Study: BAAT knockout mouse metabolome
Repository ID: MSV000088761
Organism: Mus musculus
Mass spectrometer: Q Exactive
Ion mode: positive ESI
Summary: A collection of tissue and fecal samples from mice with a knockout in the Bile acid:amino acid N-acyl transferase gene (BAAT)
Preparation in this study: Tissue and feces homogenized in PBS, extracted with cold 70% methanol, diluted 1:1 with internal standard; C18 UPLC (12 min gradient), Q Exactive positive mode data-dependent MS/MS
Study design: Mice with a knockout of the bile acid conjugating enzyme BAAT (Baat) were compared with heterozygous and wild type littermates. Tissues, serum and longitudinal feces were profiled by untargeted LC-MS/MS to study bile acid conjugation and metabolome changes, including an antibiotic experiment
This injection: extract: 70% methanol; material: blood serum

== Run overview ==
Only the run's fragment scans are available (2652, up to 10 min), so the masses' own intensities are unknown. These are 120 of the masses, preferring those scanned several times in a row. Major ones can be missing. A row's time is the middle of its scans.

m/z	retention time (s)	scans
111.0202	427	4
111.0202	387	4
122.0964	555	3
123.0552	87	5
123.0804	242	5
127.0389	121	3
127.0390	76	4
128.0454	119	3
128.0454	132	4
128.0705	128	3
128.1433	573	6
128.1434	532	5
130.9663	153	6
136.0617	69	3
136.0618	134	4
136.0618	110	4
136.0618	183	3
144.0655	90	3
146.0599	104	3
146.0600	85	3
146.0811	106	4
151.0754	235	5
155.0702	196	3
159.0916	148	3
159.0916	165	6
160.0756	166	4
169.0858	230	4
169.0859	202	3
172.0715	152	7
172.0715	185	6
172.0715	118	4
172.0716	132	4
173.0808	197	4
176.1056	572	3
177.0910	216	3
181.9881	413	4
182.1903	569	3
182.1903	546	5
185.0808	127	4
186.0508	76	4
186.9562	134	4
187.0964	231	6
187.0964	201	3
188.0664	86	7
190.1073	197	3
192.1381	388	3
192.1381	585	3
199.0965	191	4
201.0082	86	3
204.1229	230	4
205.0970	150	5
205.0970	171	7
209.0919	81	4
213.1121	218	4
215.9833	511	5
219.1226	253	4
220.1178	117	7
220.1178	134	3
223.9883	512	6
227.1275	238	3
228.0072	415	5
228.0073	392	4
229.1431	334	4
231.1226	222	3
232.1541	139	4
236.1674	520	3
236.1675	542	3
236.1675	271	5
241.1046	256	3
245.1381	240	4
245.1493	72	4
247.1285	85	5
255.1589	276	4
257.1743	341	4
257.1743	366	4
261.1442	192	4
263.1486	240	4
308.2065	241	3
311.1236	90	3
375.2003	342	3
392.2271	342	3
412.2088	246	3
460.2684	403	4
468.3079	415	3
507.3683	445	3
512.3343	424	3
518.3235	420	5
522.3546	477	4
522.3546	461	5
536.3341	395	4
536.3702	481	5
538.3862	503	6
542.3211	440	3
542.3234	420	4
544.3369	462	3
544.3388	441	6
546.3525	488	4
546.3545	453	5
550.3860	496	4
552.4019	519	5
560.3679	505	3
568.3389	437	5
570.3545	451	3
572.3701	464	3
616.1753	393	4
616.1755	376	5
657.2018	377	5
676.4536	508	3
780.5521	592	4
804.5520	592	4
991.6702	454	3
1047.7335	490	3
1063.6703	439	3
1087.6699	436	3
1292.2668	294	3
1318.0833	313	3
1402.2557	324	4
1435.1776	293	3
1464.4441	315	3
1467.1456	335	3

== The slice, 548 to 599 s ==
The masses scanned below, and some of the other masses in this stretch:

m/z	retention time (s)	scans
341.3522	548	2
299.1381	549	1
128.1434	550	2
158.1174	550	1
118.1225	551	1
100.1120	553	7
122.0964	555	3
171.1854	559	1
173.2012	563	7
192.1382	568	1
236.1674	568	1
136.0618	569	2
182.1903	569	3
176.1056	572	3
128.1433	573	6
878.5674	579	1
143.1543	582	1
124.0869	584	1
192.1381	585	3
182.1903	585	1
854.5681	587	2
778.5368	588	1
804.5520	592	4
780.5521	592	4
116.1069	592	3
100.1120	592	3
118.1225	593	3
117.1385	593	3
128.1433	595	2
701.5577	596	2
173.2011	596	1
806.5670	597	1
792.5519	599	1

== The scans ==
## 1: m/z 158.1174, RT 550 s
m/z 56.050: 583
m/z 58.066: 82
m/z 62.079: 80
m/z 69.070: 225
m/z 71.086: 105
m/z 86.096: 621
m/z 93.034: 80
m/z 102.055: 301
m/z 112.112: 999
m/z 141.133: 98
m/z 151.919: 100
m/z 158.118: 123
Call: Likely formula C8H15NO2 ([M+H]+, ion C8H16NO2+).
Ranked candidates for C8H15NO2 [M+H]+:
  0.12 2-(ethenylamino)-4-methylpentanoic acid, C=CNC(CC(C)C)C(=O)O
  0.04 2-methyl-4-(2-methylpropyl)-1,3-oxazolidin-5-one, CC(C)CC1NC(C)OC1=O
  0.84 other
Peak formulas, by exact mass:
  m/z 56.050 C3H6N+
  m/z 58.066 C3H8N+
  m/z 69.070 C5H9+
  m/z 71.086 C5H11+
  m/z 86.096 C5H12N+
  m/z 102.055 C4H8NO2+
  m/z 112.112 C7H14N+
  m/z 158.118 C8H16NO2+ (precursor)

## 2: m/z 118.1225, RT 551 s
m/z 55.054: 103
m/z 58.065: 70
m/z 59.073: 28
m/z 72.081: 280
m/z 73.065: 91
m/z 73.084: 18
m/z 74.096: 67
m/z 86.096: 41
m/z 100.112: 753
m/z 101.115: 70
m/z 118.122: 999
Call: Likely formula C6H15NO ([M+H]+, ion C6H16NO+).
Ranked candidates for C6H15NO [M+H]+:
  0.38 N,N-Diethylethanolamine, CCN(CC)CCO
  0.07 3-(ethylamino)butan-2-ol, CCNC(C)C(C)O
  0.55 other
Peak formulas, by exact mass:
  m/z 55.054 C4H7+
  m/z 58.065 C3H8N+
  m/z 72.081 C4H10N+
  m/z 73.065 C4H9O+
  m/z 74.096 C4H12N+
  m/z 86.096 C5H12N+
  m/z 100.112 C6H14N+
  m/z 118.122 C6H16NO+ (precursor)

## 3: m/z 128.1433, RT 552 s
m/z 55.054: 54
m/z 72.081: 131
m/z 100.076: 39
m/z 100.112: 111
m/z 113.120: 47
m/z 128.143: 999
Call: The ion is C8H18N+.
Peak formulas, by exact mass:
  m/z 55.054 C4H7+
  m/z 72.081 C4H10N+
  m/z 100.112 C6H14N+
  m/z 128.143 C8H18N+ (precursor)

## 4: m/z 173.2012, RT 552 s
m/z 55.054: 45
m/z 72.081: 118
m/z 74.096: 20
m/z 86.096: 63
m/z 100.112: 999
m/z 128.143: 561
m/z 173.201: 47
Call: Likely formula C10H24N2 ([M+H]+, ion C10H25N2+). Likely class: Organonitrogen compounds.
Ranked candidates for C10H24N2 [M+H]+:
  0.13 1-N,1-N,3-N-triethylbutane-1,3-diamine, CCNC(C)CCN(CC)CC
  0.87 other
Peak formulas, by exact mass:
  m/z 55.054 C4H7+
  m/z 72.081 C4H10N+
  m/z 86.096 C5H12N+
  m/z 100.112 C6H14N+
  m/z 128.143 C8H18N+
  m/z 173.201 C10H25N2+ (precursor)

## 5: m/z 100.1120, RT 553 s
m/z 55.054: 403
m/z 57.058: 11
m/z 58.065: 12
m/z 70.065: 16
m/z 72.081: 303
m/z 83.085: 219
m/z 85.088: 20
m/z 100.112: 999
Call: The ion is C6H14N+. Likely class: Organonitrogen compounds.
Peak formulas, by exact mass:
  m/z 55.054 C4H7+
  m/z 70.065 C4H8N+
  m/z 72.081 C4H10N+
  m/z 83.085 C6H11+
  m/z 100.112 C6H14N+ (precursor)

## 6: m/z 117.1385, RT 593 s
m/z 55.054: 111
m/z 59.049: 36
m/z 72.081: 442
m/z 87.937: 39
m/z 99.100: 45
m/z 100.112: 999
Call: Likely formula C6H16N2 ([M+H]+, ion C6H17N2+). Likely class: Organonitrogen compounds.
Peak formulas, by exact mass:
  m/z 55.054 C4H7+
  m/z 72.081 C4H10N+
  m/z 100.112 C6H14N+

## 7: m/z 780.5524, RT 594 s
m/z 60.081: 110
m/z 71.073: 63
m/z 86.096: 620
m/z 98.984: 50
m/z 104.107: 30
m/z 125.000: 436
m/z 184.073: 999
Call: Fragments are those of a phosphatidylcholine. Mass fits PC 36:5, C44H78NO8P, as [M+H]+.
Peak formulas, by exact mass:
  m/z 60.081 C3H10N+
  m/z 86.096 C5H12N+
  m/z 98.984 H4O4P+
  m/z 125.000 C2H6O4P+
  m/z 184.073 C5H15NO4P+

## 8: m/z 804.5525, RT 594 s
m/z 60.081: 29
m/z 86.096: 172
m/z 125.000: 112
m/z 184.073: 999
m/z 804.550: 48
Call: Fragments are those of a phosphatidylcholine. Mass fits PC 38:7, C46H78NO8P, as [M+H]+. Sum composition; the individual chains are not resolved.
Peak formulas, by exact mass:
  m/z 86.096 C5H12N+
  m/z 125.000 C2H6O4P+
  m/z 184.073 C5H15NO4P+
  m/z 804.550 C46H79NO8P+ (precursor)

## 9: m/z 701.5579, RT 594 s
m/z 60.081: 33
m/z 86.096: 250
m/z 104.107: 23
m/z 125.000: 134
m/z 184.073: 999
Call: sphingomyelin; SM 34:2;O2; C39H77N2O6P; [M+H]+.
Peak formulas, by exact mass:
  m/z 86.096 C5H12N+
  m/z 125.000 C2H6O4P+
  m/z 184.073 C5H15NO4P+

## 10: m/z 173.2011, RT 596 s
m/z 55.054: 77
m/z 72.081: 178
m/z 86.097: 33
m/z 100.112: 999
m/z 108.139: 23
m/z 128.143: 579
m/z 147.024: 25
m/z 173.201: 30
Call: Likely formula C10H24N2 ([M+H]+, ion C10H25N2+). Likely class: Organonitrogen compounds.
Ranked candidates for C10H24N2 [M+H]+:
  0.13 1-N,1-N,3-N-triethylbutane-1,3-diamine, CCNC(C)CCN(CC)CC
  0.87 other
Peak formulas, by exact mass:
  m/z 55.054 C4H7+
  m/z 72.081 C4H10N+
  m/z 100.112 C6H14N+
  m/z 128.143 C8H18N+
  m/z 173.201 C10H25N2+ (precursor)

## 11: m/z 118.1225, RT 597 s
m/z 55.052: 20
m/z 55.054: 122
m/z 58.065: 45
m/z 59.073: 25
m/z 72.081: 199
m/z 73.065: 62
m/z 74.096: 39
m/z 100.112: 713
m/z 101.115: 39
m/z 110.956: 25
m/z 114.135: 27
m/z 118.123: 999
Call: Likely formula C6H15NO ([M+H]+, ion C6H16NO+).
Ranked candidates for C6H15NO [M+H]+:
  0.37 N,N-Diethylethanolamine, CCN(CC)CCO
  0.07 3-(ethylamino)butan-2-ol, CCNC(C)C(C)O
  0.56 other
Peak formulas, by exact mass:
  m/z 55.054 C4H7+
  m/z 58.065 C3H8N+
  m/z 72.081 C4H10N+
  m/z 73.065 C4H9O+
  m/z 74.096 C4H12N+
  m/z 100.112 C6H14N+
  m/z 118.123 C6H16NO+ (precursor)

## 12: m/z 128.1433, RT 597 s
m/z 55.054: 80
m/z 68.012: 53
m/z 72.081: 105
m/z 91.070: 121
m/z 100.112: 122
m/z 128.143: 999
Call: Likely formula C8H17N ([M+H]+, ion C8H18N+).
Peak formulas, by exact mass:
  m/z 55.054 C4H7+
  m/z 72.081 C4H10N+
  m/z 100.112 C6H14N+
  m/z 128.143 C8H18N+ (precursor)

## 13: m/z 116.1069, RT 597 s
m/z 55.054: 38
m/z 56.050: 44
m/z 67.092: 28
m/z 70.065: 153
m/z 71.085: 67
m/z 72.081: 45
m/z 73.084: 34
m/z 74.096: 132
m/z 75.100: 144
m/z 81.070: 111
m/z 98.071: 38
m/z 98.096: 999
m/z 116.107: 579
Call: The ion is C6H14NO+. Likely class: Organooxygen compounds.
Peak formulas, by exact mass:
  m/z 56.050 C3H6N+
  m/z 70.065 C4H8N+
  m/z 71.085 C5H11+
  m/z 72.081 C4H10N+
  m/z 74.096 C4H12N+
  m/z 81.070 C6H9+
  m/z 98.096 C6H12N+
  m/z 116.107 C6H14NO+ (precursor)

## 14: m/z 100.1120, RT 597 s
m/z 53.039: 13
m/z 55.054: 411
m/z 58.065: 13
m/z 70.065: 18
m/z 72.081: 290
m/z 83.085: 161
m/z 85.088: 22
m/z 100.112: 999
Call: The ion is C6H14N+. Likely class: Organonitrogen compounds.
Peak formulas, by exact mass:
  m/z 55.054 C4H7+
  m/z 70.065 C4H8N+
  m/z 72.081 C4H10N+
  m/z 83.085 C6H11+
  m/z 100.112 C6H14N+ (precursor)

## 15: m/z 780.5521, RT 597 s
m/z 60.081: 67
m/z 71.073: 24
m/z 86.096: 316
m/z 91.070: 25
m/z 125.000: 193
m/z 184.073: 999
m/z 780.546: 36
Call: Level 3: PC 36:5 | C44H78NO8P | [M+H]+.
Peak formulas, by exact mass:
  m/z 60.081 C3H10N+
  m/z 86.096 C5H12N+
  m/z 125.000 C2H6O4P+
  m/z 184.073 C5H15NO4P+
  m/z 780.546 C44H79NO8P+ (precursor)

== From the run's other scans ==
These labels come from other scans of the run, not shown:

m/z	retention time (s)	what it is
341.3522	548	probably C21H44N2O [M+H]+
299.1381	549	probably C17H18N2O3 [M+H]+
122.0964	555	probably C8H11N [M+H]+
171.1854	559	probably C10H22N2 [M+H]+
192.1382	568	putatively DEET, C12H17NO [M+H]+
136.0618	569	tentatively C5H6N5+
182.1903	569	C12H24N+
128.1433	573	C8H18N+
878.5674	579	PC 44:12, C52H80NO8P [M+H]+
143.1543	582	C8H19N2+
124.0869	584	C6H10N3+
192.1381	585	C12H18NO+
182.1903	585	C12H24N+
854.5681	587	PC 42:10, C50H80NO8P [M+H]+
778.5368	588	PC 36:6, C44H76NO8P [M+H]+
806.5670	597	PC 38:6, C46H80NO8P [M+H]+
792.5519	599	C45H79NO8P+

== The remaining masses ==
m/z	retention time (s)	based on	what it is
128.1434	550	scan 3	C8H18N+
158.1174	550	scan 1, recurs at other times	probably C8H15NO2 [M+H]+ (perhaps background, or a peak's tail)
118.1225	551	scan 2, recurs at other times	probably C6H15NO [M+H]+ (perhaps background, or a peak's tail)
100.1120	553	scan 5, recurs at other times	C6H14N+ (perhaps background, or a peak's tail)
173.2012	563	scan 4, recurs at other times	probably C10H24N2 [M+H]+ (perhaps background, or a peak's tail)
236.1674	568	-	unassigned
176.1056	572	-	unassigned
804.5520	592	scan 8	PC 38:7, C46H78NO8P [M+H]+
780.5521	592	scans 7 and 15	PC 36:5, C44H78NO8P [M+H]+
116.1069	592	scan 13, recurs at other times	C6H14NO+ (perhaps background, or a peak's tail)
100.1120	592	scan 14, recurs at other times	C6H14N+ (perhaps background, or a peak's tail)
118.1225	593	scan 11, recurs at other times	probably C6H15NO [M+H]+ (perhaps background, or a peak's tail)
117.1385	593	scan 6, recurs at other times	probably C6H16N2 [M+H]+ (perhaps background, or a peak's tail)
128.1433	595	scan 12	probably C8H17N [M+H]+
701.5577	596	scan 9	SM 34:2;O2, C39H77N2O6P [M+H]+
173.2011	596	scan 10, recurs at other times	probably C10H24N2 [M+H]+ (perhaps background, or a peak's tail)